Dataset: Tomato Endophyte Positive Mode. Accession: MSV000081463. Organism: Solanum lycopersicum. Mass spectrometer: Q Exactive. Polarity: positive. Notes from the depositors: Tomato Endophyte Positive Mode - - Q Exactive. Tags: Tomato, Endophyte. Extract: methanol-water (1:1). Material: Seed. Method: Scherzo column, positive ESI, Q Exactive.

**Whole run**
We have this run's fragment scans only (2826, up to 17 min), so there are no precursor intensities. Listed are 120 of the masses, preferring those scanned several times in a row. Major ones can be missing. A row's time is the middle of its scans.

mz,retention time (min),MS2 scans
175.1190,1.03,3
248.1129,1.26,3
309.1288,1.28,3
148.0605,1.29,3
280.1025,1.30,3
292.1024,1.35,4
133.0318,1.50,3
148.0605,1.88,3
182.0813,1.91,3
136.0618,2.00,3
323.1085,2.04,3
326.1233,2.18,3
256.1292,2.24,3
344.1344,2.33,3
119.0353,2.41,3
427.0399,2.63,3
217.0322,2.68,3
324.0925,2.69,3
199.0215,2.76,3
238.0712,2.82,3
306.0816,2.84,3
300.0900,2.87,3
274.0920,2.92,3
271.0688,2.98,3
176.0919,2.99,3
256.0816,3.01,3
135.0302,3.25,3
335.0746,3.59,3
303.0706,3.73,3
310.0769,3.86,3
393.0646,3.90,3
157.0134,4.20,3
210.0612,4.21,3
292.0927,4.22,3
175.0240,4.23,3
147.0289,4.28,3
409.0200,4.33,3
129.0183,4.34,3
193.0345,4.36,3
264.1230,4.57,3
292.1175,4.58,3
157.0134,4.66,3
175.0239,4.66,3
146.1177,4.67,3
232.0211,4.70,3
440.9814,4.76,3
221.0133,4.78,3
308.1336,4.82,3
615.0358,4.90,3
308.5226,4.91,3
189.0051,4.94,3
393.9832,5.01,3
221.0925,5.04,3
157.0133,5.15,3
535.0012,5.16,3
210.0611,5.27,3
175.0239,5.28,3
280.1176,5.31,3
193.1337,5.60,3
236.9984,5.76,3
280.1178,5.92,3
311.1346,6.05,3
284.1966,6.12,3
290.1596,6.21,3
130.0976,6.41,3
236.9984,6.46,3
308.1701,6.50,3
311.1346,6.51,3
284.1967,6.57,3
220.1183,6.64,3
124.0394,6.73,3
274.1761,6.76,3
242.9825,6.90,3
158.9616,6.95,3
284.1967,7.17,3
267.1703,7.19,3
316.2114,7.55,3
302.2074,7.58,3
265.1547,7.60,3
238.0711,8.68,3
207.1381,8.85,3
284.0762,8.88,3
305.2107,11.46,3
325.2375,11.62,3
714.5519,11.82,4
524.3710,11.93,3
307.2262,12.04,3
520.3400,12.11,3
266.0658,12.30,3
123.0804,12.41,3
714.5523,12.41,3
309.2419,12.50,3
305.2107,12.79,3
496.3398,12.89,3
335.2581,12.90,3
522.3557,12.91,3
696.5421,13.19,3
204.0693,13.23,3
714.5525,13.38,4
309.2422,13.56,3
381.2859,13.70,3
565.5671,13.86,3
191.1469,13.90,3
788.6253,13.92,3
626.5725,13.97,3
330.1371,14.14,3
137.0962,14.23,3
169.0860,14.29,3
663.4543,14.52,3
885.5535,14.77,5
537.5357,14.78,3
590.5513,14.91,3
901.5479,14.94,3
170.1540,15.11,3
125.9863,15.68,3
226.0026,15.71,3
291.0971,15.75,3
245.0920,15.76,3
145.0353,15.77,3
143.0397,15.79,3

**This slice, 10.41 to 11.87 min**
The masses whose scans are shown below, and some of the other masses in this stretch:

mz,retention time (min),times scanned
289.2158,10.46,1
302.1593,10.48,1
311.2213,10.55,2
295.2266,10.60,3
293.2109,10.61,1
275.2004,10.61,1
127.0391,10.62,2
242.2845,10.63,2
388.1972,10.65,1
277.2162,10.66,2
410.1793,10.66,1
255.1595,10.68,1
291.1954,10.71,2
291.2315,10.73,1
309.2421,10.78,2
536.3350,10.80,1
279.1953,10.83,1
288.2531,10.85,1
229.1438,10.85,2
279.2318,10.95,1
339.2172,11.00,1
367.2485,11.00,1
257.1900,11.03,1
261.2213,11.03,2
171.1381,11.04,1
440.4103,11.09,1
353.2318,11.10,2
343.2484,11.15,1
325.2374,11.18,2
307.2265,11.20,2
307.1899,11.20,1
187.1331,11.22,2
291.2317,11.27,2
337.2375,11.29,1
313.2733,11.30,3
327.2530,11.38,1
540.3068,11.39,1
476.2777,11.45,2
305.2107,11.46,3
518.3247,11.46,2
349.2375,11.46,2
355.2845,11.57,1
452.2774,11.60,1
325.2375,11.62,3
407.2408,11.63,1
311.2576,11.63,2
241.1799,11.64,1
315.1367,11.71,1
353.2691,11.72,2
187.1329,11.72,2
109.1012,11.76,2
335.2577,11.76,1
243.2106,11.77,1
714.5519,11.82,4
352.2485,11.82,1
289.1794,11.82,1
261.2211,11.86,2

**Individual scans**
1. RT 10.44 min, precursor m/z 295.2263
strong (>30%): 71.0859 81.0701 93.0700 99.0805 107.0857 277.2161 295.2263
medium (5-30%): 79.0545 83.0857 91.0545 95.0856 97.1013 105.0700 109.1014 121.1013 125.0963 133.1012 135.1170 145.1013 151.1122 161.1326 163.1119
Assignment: Ion formula C18H31O3+; adduct and structure open. Confidence 1.00. Likely class: Fatty Acyls.
Peaks:
- 71.0859 = C5H11+
- 79.0545 = C6H7+
- 81.0701 = C6H9+
- 83.0857 = C6H11+
- 91.0545 = C7H7+
- 93.0700 = C7H9+
- 95.0856 = C7H11+
- 97.1013 = C7H13+
- 99.0805 = C6H11O+
- 105.0700 = C8H9+
- 107.0857 = C8H11+
- 109.1014 = C8H13+
- 121.1013 = C9H13+
- 125.0963 = C8H13O+
- 133.1012 = C10H13+
- 135.1170 = C10H15+
- 145.1013 = C11H13+
- 151.1122 = C10H15O+
- 161.1326 = C12H17+
- 163.1119 = C11H15O+
- 277.2161 = C18H29O2+ (loss of H2O)
- 295.2263 = precursor

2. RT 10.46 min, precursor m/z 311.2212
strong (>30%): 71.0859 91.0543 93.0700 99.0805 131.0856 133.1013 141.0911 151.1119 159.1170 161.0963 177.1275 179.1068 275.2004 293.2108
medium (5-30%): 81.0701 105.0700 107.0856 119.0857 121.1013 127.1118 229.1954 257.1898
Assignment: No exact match. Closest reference: PGB1, CCCCCC(O)C=CC1=C(CCCCCCC(=O)O)C(=O)CC1 ([M+H]+ 337.2373), shifted by -26.0157 (-C2H2). That gives C18H30O4 ([M+H]+). Treat the relationship as a lead only.
Peaks:
- 71.0859 = C5H11+
- 81.0701 = C6H9+
- 91.0543 = C7H7+
- 93.0700 = C7H9+
- 99.0805 = C6H11O+
- 105.0700 = C8H9+
- 107.0856 = C8H11+
- 119.0857 = C9H11+
- 131.0856 = C10H11+
- 133.1013 = C10H13+
- 151.1119 = C10H15O+
- 159.1170 = C12H15+
- 161.0963 = C11H13O+
- 177.1275 = C12H17O+
- 179.1068 = C11H15O2+
- 229.1954 = C17H25+
- 257.1898 = C18H25O+ (loss of 3 H2O)
- 275.2004 = C18H27O2+ (loss of 2 H2O)
- 293.2108 = C18H29O3+ (loss of H2O)

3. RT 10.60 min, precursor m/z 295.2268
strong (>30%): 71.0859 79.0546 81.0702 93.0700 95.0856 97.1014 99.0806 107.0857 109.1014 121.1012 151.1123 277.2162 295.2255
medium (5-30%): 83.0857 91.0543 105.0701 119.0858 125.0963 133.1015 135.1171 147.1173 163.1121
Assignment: Ion formula C18H31O3+; adduct and structure open. Confidence 1.00.
Peaks:
- 71.0859 = C5H11+
- 79.0546 = C6H7+
- 81.0702 = C6H9+
- 83.0857 = C6H11+
- 91.0543 = C7H7+
- 93.0700 = C7H9+
- 95.0856 = C7H11+
- 97.1014 = C7H13+
- 99.0806 = C6H11O+
- 105.0701 = C8H9+
- 107.0857 = C8H11+
- 109.1014 = C8H13+
- 119.0858 = C9H11+
- 121.1012 = C9H13+
- 125.0963 = C8H13O+
- 133.1015 = C10H13+
- 135.1171 = C10H15+
- 147.1173 = C11H15+
- 151.1123 = C10H15O+
- 163.1121 = C11H15O+
- 277.2162 = C18H29O2+ (loss of H2O)
- 295.2255 = precursor

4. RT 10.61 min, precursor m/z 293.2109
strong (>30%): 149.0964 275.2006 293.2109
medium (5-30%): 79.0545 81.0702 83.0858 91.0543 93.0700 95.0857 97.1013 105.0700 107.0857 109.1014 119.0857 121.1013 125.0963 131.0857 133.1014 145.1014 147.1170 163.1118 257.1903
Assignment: Ion formula C18H29O3+; adduct and structure open. Confidence 1.00. Likely class: Fatty Acyls.
Peaks:
- 79.0545 = C6H7+
- 81.0702 = C6H9+
- 83.0858 = C6H11+
- 91.0543 = C7H7+
- 93.0700 = C7H9+
- 95.0857 = C7H11+
- 97.1013 = C7H13+
- 105.0700 = C8H9+
- 107.0857 = C8H11+
- 109.1014 = C8H13+
- 119.0857 = C9H11+
- 121.1013 = C9H13+
- 125.0963 = C8H13O+
- 131.0857 = C10H11+
- 133.1014 = C10H13+
- 145.1014 = C11H13+
- 147.1170 = C11H15+
- 149.0964 = C10H13O+
- 163.1118 = C11H15O+
- 257.1903 = C18H25O+ (loss of 2 H2O)
- 275.2006 = C18H27O2+ (loss of H2O)
- 293.2109 = precursor

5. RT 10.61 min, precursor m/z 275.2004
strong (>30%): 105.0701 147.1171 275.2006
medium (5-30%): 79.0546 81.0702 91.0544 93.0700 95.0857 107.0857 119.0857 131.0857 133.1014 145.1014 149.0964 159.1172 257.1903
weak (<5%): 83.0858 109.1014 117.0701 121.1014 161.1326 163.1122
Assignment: Ion formula C18H27O2+; adduct and structure open. Confidence 1.00. Likely class: Fatty Acyls.
Peaks:
- 79.0546 = C6H7+
- 81.0702 = C6H9+
- 83.0858 = C6H11+
- 91.0544 = C7H7+
- 93.0700 = C7H9+
- 95.0857 = C7H11+
- 105.0701 = C8H9+
- 107.0857 = C8H11+
- 109.1014 = C8H13+
- 117.0701 = C9H9+
- 119.0857 = C9H11+
- 121.1014 = C9H13+
- 131.0857 = C10H11+
- 133.1014 = C10H13+
- 145.1014 = C11H13+
- 147.1171 = C11H15+
- 149.0964 = C10H13O+
- 159.1172 = C12H15+
- 161.1326 = C12H17+
- 163.1122 = C11H15O+
- 257.1903 = C18H25O+ (loss of H2O)
- 275.2006 = precursor

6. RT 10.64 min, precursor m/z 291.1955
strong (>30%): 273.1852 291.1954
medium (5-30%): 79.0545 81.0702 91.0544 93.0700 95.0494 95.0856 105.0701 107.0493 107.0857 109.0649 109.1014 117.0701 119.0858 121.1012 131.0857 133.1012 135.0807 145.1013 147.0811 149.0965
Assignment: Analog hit: FA 18:4+1O | CCC=CCC1C(=O)C=CC1CCCCCCCC(=O)O | [M+H-H2O]+ | delta +15.9949 | +O. That gives C18H27O3+. Probably an extra oxygen (hydroxylated or oxidized form); the site is not known. The scaffold is a hypothesis.
Peaks:
- 79.0545 = C6H7+
- 81.0702 = C6H9+
- 91.0544 = C7H7+
- 93.0700 = C7H9+
- 95.0494 = C6H7O+
- 95.0856 = C7H11+
- 105.0701 = C8H9+
- 107.0493 = C7H7O+
- 107.0857 = C8H11+
- 109.0649 = C7H9O+
- 109.1014 = C8H13+
- 117.0701 = C9H9+
- 119.0858 = C9H11+
- 121.1012 = C9H13+
- 131.0857 = C10H11+
- 133.1012 = C10H13+
- 135.0807 = C9H11O+
- 145.1013 = C11H13+
- 147.0811 = C10H11O+
- 149.0965 = C10H13O+
- 273.1852 = C18H25O2+ (loss of H2O)
- 291.1954 = precursor

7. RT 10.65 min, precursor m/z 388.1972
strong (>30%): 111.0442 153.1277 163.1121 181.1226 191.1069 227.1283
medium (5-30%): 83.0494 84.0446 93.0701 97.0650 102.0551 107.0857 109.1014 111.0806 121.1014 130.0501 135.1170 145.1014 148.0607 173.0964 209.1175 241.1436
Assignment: Ion formula probably C18H30NO8+. Confidence 0.86.
Peaks:
- 83.0494 = C5H7O+
- 93.0701 = C7H9+
- 97.0650 = C6H9O+
- 107.0857 = C8H11+
- 109.1014 = C8H13+
- 111.0442 = C6H7O2+
- 111.0806 = C7H11O+
- 121.1014 = C9H13+
- 135.1170 = C10H15+
- 145.1014 = C11H13+
- 153.1277 = C10H17O+
- 163.1121 = C11H15O+
- 173.0964 = C12H13O+
- 181.1226 = C11H17O2+
- 191.1069 = C12H15O2+
- 209.1175 = C12H17O3+
- 227.1283 = C12H19O4+
- 241.1436 = C13H21O4+

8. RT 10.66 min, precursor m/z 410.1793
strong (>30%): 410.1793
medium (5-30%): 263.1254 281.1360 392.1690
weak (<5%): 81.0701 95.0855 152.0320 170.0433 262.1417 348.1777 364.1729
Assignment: Ion C18H29NNaO8+, likely [M+Na]+ of C18H29NO8; structure open. Confidence 0.95. Likely class: Carboxylic acids and derivatives.
Peaks:
- 152.0320 = C5H7NNaO3+
- 170.0433 = C5H9NNaO4+
- 263.1254 = C13H20NaO4+
- 281.1360 = C13H22NaO5+
- 348.1777 = C17H27NNaO5+ (loss of CH2O3)
- 364.1729 = C17H27NNaO6+ (loss of CH2O2)
- 392.1690 = C18H27NNaO7+ (loss of H2O)
- 410.1793 = precursor

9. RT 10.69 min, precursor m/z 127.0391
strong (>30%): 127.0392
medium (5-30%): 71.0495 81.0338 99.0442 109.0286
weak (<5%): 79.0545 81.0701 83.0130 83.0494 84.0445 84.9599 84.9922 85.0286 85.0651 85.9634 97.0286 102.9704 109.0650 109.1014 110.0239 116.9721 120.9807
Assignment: Ion formula C6H7O3+; adduct and structure open. Confidence 1.00.
Peaks:
- 71.0495 = C4H7O+ (loss of C2O2)
- 81.0338 = C5H5O+ (loss of CH2O2)
- 83.0130 = C4H3O2+ (loss of C2H4O)
- 83.0494 = C5H7O+ (loss of CO2)
- 84.9922 = C3HO3+ (loss of C3H6)
- 85.0286 = C4H5O2+ (loss of C2H2O)
- 99.0442 = C5H7O2+ (loss of CO)
- 109.0286 = C6H5O2+ (loss of H2O)
- 127.0392 = precursor

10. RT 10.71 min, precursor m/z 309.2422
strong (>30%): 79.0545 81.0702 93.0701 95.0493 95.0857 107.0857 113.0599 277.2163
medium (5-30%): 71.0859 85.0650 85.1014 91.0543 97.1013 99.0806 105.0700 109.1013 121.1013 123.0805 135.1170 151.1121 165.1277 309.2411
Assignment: Level 3: related to FA 18:3;O, with +CH2 (+14.0157 Da). Likely C19H32O3, observed as [M+H]+. The scaffold is a hypothesis.
Peaks:
- 71.0859 = C5H11+
- 79.0545 = C6H7+
- 81.0702 = C6H9+
- 85.0650 = C5H9O+
- 85.1014 = C6H13+
- 91.0543 = C7H7+
- 93.0701 = C7H9+
- 95.0493 = C6H7O+
- 95.0857 = C7H11+
- 97.1013 = C7H13+
- 99.0806 = C6H11O+
- 105.0700 = C8H9+
- 107.0857 = C8H11+
- 109.1013 = C8H13+
- 121.1013 = C9H13+
- 123.0805 = C8H11O+
- 135.1170 = C10H15+
- 151.1121 = C10H15O+
- 165.1277 = C11H17O+
- 277.2163 = C18H29O2+ (loss of CH4O)
- 309.2411 = precursor

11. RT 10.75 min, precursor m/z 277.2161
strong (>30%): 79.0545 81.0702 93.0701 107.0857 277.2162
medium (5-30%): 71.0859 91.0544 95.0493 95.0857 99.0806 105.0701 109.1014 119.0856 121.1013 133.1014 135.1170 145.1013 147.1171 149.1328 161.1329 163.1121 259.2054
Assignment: Ion formula C18H29O2+; adduct and structure open. Confidence 1.00.
Peaks:
- 71.0859 = C5H11+
- 79.0545 = C6H7+
- 81.0702 = C6H9+
- 91.0544 = C7H7+
- 93.0701 = C7H9+
- 95.0493 = C6H7O+
- 95.0857 = C7H11+
- 99.0806 = C6H11O+
- 105.0701 = C8H9+
- 107.0857 = C8H11+
- 109.1014 = C8H13+
- 119.0856 = C9H11+
- 121.1013 = C9H13+
- 133.1014 = C10H13+
- 135.1170 = C10H15+
- 145.1013 = C11H13+
- 147.1171 = C11H15+
- 149.1328 = C11H17+
- 161.1329 = C12H17+
- 163.1121 = C11H15O+
- 259.2054 = C18H27O+ (loss of H2O)
- 277.2162 = precursor

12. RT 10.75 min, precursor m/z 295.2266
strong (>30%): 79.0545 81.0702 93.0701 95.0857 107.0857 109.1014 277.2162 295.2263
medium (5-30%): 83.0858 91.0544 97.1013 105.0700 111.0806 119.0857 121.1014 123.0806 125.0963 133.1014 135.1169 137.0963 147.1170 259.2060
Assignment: Ion formula C18H31O3+; adduct and structure open. Confidence 1.00.
Peaks:
- 79.0545 = C6H7+
- 81.0702 = C6H9+
- 83.0858 = C6H11+
- 91.0544 = C7H7+
- 93.0701 = C7H9+
- 95.0857 = C7H11+
- 97.1013 = C7H13+
- 105.0700 = C8H9+
- 107.0857 = C8H11+
- 109.1014 = C8H13+
- 111.0806 = C7H11O+
- 119.0857 = C9H11+
- 121.1014 = C9H13+
- 123.0806 = C8H11O+
- 125.0963 = C8H13O+
- 133.1014 = C10H13+
- 135.1169 = C10H15+
- 137.0963 = C9H13O+
- 147.1170 = C11H15+
- 259.2060 = C18H27O+ (loss of 2 H2O)
- 277.2162 = C18H29O2+ (loss of H2O)
- 295.2263 = precursor

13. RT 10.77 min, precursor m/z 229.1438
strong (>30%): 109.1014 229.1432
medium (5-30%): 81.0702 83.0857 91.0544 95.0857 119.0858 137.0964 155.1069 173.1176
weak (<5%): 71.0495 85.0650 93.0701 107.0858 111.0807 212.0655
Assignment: Ion C12H21O4+, likely [M+H]+ of C12H20O4; structure open. Confidence 0.92.
Peaks:
- 81.0702 = C6H9+
- 83.0857 = C6H11+
- 91.0544 = C7H7+
- 93.0701 = C7H9+
- 95.0857 = C7H11+
- 109.1014 = C8H13+
- 111.0807 = C7H11O+
- 119.0858 = C9H11+
- 137.0964 = C9H13O+ (loss of C3H8O3)
- 155.1069 = C9H15O2+ (loss of C3H6O2)
- 173.1176 = C9H17O3+ (loss of C3H4O)
- 229.1432 = precursor

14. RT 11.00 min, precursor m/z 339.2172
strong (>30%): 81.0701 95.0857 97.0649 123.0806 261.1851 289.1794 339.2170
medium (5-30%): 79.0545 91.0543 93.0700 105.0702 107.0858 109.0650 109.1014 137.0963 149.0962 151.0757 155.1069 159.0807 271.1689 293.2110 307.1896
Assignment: Ion formula C19H31O5+; adduct and structure open. Confidence 1.00.
Peaks:
- 79.0545 = C6H7+
- 81.0701 = C6H9+
- 91.0543 = C7H7+
- 93.0700 = C7H9+
- 95.0857 = C7H11+
- 97.0649 = C6H9O+
- 105.0702 = C8H9+
- 107.0858 = C8H11+
- 109.0650 = C7H9O+
- 109.1014 = C8H13+
- 123.0806 = C8H11O+
- 137.0963 = C9H13O+
- 149.0962 = C10H13O+
- 151.0757 = C9H11O2+
- 155.1069 = C9H15O2+
- 159.0807 = C11H11O+
- 261.1851 = C17H25O2+ (loss of C2H6O3)
- 271.1689 = C18H23O2+
- 289.1794 = C18H25O3+
- 293.2110 = C18H29O3+ (loss of CH2O2)
- 307.1896 = C18H27O4+ (loss of CH4O)
- 339.2170 = precursor

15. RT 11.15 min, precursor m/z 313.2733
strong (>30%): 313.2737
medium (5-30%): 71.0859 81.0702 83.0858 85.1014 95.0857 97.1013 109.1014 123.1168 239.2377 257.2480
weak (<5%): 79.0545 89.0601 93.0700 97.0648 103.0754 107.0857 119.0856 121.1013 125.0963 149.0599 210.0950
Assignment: Probably MG 16:0, C19H38O4, as [M+H-H2O]+. Confidence 0.78.
Peaks:
- 71.0859 = C5H11+
- 79.0545 = C6H7+
- 81.0702 = C6H9+
- 83.0858 = C6H11+
- 85.1014 = C6H13+
- 93.0700 = C7H9+
- 95.0857 = C7H11+
- 97.0648 = C6H9O+
- 97.1013 = C7H13+
- 103.0754 = C5H11O2+
- 107.0857 = C8H11+
- 109.1014 = C8H13+
- 119.0856 = C9H11+
- 121.1013 = C9H13+
- 123.1168 = C9H15+
- 125.0963 = C8H13O+
- 239.2377 = C16H31O+ (loss of C3H6O2)
- 257.2480 = C16H33O2+ (loss of C3H4O)
- 313.2737 = precursor

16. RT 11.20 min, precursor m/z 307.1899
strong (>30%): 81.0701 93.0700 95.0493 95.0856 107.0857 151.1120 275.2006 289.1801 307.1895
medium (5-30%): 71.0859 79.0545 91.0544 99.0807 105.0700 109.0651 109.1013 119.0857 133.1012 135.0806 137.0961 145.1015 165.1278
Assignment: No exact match. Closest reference: FA 18:2;O3 ([M+H-H2O]+ 311.2217), shifted by -4.0313 (-H4). Ion formula C18H27O4+. The link is tentative.
Peaks:
- 79.0545 = C6H7+
- 81.0701 = C6H9+
- 91.0544 = C7H7+
- 93.0700 = C7H9+
- 95.0493 = C6H7O+
- 95.0856 = C7H11+
- 105.0700 = C8H9+
- 107.0857 = C8H11+
- 109.0651 = C7H9O+
- 109.1013 = C8H13+
- 119.0857 = C9H11+
- 133.1012 = C10H13+
- 135.0806 = C9H11O+
- 137.0961 = C9H13O+
- 145.1015 = C11H13+
- 151.1120 = C10H15O+
- 165.1278 = C11H17O+
- 289.1801 = C18H25O3+ (loss of H2O)
- 307.1895 = precursor

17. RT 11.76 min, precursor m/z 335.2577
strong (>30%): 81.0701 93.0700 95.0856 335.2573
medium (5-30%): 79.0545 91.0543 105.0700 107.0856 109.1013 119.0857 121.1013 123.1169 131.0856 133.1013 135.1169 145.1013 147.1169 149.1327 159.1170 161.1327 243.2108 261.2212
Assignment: Ion formula C21H35O3+; adduct and structure open. Confidence 1.00.
Peaks:
- 79.0545 = C6H7+
- 81.0701 = C6H9+
- 91.0543 = C7H7+
- 93.0700 = C7H9+
- 95.0856 = C7H11+
- 105.0700 = C8H9+
- 107.0856 = C8H11+
- 109.1013 = C8H13+
- 119.0857 = C9H11+
- 121.1013 = C9H13+
- 123.1169 = C9H15+
- 131.0856 = C10H11+
- 133.1013 = C10H13+
- 135.1169 = C10H15+
- 145.1013 = C11H13+
- 147.1169 = C11H15+
- 149.1327 = C11H17+
- 159.1170 = C12H15+
- 161.1327 = C12H17+
- 243.2108 = C18H27+ (loss of C3H8O3)
- 261.2212 = C18H29O+ (loss of C3H6O2)
- 335.2573 = precursor

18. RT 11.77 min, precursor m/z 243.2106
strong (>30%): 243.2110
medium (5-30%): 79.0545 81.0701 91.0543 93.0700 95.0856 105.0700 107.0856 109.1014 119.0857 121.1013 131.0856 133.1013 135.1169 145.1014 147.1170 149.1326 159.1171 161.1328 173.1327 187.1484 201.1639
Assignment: Ion formula C18H27+; adduct and structure open. Confidence 1.00.
Peaks:
- 79.0545 = C6H7+
- 81.0701 = C6H9+
- 91.0543 = C7H7+
- 93.0700 = C7H9+
- 95.0856 = C7H11+
- 105.0700 = C8H9+
- 107.0856 = C8H11+
- 109.1014 = C8H13+
- 119.0857 = C9H11+
- 121.1013 = C9H13+
- 131.0856 = C10H11+
- 133.1013 = C10H13+
- 135.1169 = C10H15+
- 145.1014 = C11H13+ (loss of C7H14)
- 147.1170 = C11H15+ (loss of C7H12)
- 149.1326 = C11H17+ (loss of C7H10)
- 159.1171 = C12H15+ (loss of C6H12)
- 161.1328 = C12H17+ (loss of C6H10)
- 173.1327 = C13H17+ (loss of C5H10)
- 187.1484 = C14H19+ (loss of C4H8)
- 201.1639 = C15H21+ (loss of C3H6)
- 243.2110 = precursor

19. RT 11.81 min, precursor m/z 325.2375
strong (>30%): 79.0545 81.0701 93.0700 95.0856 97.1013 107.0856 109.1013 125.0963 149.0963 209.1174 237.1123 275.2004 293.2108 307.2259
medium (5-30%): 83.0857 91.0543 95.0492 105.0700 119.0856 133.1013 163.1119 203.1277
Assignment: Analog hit: FA 18:2;O3 | [M+H-H2O]+ | delta +14.0157 | +CH2. Ion formula C19H33O4+. Treat the relationship as a lead only.
Peaks:
- 79.0545 = C6H7+
- 81.0701 = C6H9+
- 83.0857 = C6H11+
- 91.0543 = C7H7+
- 93.0700 = C7H9+
- 95.0492 = C6H7O+
- 95.0856 = C7H11+
- 97.1013 = C7H13+
- 105.0700 = C8H9+
- 107.0856 = C8H11+
- 109.1013 = C8H13+
- 119.0856 = C9H11+
- 125.0963 = C8H13O+
- 133.1013 = C10H13+
- 149.0963 = C10H13O+
- 163.1119 = C11H15O+
- 275.2004 = C18H27O2+
- 293.2108 = C18H29O3+ (loss of CH4O)
- 307.2259 = C19H31O3+ (loss of H2O)

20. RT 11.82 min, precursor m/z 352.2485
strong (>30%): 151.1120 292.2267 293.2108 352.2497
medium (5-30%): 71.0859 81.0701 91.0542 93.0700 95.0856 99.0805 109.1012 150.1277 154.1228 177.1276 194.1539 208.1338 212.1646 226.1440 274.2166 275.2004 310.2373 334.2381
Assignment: Ion formula C20H34NO4+; adduct and structure open. Confidence 0.99.
Peaks:
- 71.0859 = C5H11+
- 81.0701 = C6H9+
- 91.0542 = C7H7+
- 93.0700 = C7H9+
- 95.0856 = C7H11+
- 99.0805 = C6H11O+
- 109.1012 = C8H13+
- 150.1277 = C10H16N+
- 151.1120 = C10H15O+
- 154.1228 = C9H16NO+
- 177.1276 = C12H17O+
- 194.1539 = C12H20NO+
- 208.1338 = C12H18NO2+
- 212.1646 = C12H22NO2+
- 226.1440 = C12H20NO3+
- 274.2166 = C18H28NO+ (loss of C2H6O3)
- 275.2004 = C18H27O2+ (loss of C2H7NO2)
- 292.2267 = C18H30NO2+ (loss of C2H4O2)
- 293.2108 = C18H29O3+ (loss of C2H5NO)
- 310.2373 = C18H32NO3+ (loss of C2H2O)
- 334.2381 = C20H32NO3+ (loss of H2O)
- 352.2497 = precursor

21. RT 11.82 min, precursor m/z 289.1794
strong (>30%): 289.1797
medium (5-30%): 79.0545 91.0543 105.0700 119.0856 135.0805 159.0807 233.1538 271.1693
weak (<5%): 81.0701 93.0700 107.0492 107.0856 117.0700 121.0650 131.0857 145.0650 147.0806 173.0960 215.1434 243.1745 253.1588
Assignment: Ion formula C18H25O3+; adduct and structure open. Confidence 1.00.
Peaks:
- 79.0545 = C6H7+
- 81.0701 = C6H9+
- 91.0543 = C7H7+
- 93.0700 = C7H9+
- 105.0700 = C8H9+
- 107.0492 = C7H7O+
- 107.0856 = C8H11+
- 117.0700 = C9H9+
- 119.0856 = C9H11+
- 121.0650 = C8H9O+
- 131.0857 = C10H11+
- 135.0805 = C9H11O+
- 145.0650 = C10H9O+
- 147.0806 = C10H11O+
- 159.0807 = C11H11O+
- 173.0960 = C12H13O+
- 215.1434 = C15H19O+ (loss of C3H6O2)
- 233.1538 = C15H21O2+ (loss of C3H4O)
- 243.1745 = C17H23O+ (loss of CH2O2)
- 253.1588 = C18H21O+ (loss of 2 H2O)
- 271.1693 = C18H23O2+ (loss of H2O)
- 289.1797 = precursor

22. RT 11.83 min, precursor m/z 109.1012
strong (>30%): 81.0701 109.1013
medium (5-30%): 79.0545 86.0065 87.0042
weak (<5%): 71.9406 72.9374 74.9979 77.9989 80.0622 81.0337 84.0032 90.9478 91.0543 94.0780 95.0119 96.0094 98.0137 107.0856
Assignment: Ion formula C8H13+; adduct and structure open. Confidence 1.00.
Peaks:
- 79.0545 = C6H7+ (loss of C2H6)
- 81.0701 = C6H9+ (loss of C2H4)
- 109.1013 = precursor

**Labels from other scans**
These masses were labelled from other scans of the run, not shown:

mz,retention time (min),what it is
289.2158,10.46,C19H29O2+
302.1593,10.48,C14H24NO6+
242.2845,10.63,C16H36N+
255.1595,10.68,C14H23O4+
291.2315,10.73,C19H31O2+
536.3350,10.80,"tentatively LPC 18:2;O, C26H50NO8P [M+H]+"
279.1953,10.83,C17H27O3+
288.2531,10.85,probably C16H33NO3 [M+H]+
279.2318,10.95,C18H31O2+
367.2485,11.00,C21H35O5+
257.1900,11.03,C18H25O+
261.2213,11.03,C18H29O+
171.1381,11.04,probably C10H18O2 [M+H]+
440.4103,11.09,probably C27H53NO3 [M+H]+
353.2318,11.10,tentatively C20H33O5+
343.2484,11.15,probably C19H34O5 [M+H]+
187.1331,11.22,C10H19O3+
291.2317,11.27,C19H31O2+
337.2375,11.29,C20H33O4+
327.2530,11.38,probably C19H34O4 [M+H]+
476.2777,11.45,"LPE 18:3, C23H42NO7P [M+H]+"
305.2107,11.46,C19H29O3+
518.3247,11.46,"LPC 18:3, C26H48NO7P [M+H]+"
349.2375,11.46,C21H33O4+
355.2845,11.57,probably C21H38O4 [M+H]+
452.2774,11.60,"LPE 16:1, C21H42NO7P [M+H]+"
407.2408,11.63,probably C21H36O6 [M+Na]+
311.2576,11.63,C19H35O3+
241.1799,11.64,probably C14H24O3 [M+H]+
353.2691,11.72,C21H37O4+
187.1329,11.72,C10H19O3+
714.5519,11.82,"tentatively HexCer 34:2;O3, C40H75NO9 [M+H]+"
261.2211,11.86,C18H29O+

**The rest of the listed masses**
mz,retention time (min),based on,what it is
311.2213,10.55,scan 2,probably C18H30O4 [M+H]+
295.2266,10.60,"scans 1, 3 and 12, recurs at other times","C18H31O3+ (perhaps background, or a peak's tail)"
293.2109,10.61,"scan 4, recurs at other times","C18H29O3+ (perhaps background, or a peak's tail)"
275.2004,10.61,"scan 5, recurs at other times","C18H27O2+ (perhaps background, or a peak's tail)"
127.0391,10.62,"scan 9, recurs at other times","C6H7O3+ (perhaps background, or a peak's tail)"
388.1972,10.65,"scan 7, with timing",probably [M+H]+ of the molecule that gives 410.1793 (C18H29NO8)
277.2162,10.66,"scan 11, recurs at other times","C18H29O2+ (perhaps background, or a peak's tail)"
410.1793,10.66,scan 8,probably C18H29NO8 [M+Na]+
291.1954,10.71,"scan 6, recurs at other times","C18H27O3+ (perhaps background, or a peak's tail)"
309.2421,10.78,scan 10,probably C19H32O3 [M+H]+
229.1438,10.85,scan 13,probably C12H20O4 [M+H]+
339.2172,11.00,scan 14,C19H31O5+
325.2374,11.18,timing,probably [M+H-H2O]+ of the molecule that gives 343.2484 (C19H34O5)
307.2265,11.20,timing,probably [M+H-2H2O]+ of the molecule that gives 343.2484 (C19H34O5)
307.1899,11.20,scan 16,C18H27O4+
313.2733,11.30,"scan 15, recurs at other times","likely MG 16:0, C19H38O4 [M+H-H2O]+ (perhaps background, or a peak's tail)"
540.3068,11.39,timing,probably [M+Na]+ of the molecule that gives 518.3247 (LPC 18:3)
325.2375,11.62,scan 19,C19H33O4+
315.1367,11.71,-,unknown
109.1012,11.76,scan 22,C8H13+
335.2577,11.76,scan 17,C21H35O3+
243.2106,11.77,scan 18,C18H27+
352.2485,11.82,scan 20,C20H34NO4+
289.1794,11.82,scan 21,C18H25O3+

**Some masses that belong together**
- At 10.66 min, 2 masses probably come from one molecule, C18H29NO8: 410.1793 [M+Na]+ and 388.1972 [M+H]+.
- At 11.15 min, 3 masses probably come from one molecule, C19H34O5: 343.2484 [M+H]+, 325.2374 [M+H-H2O]+ and 307.2265 [M+H-2H2O]+.
- At 11.46 min, 2 masses probably come from one molecule, LPC 18:3 (C26H48NO7P): 518.3247 [M+H]+ and 540.3068 [M+Na]+.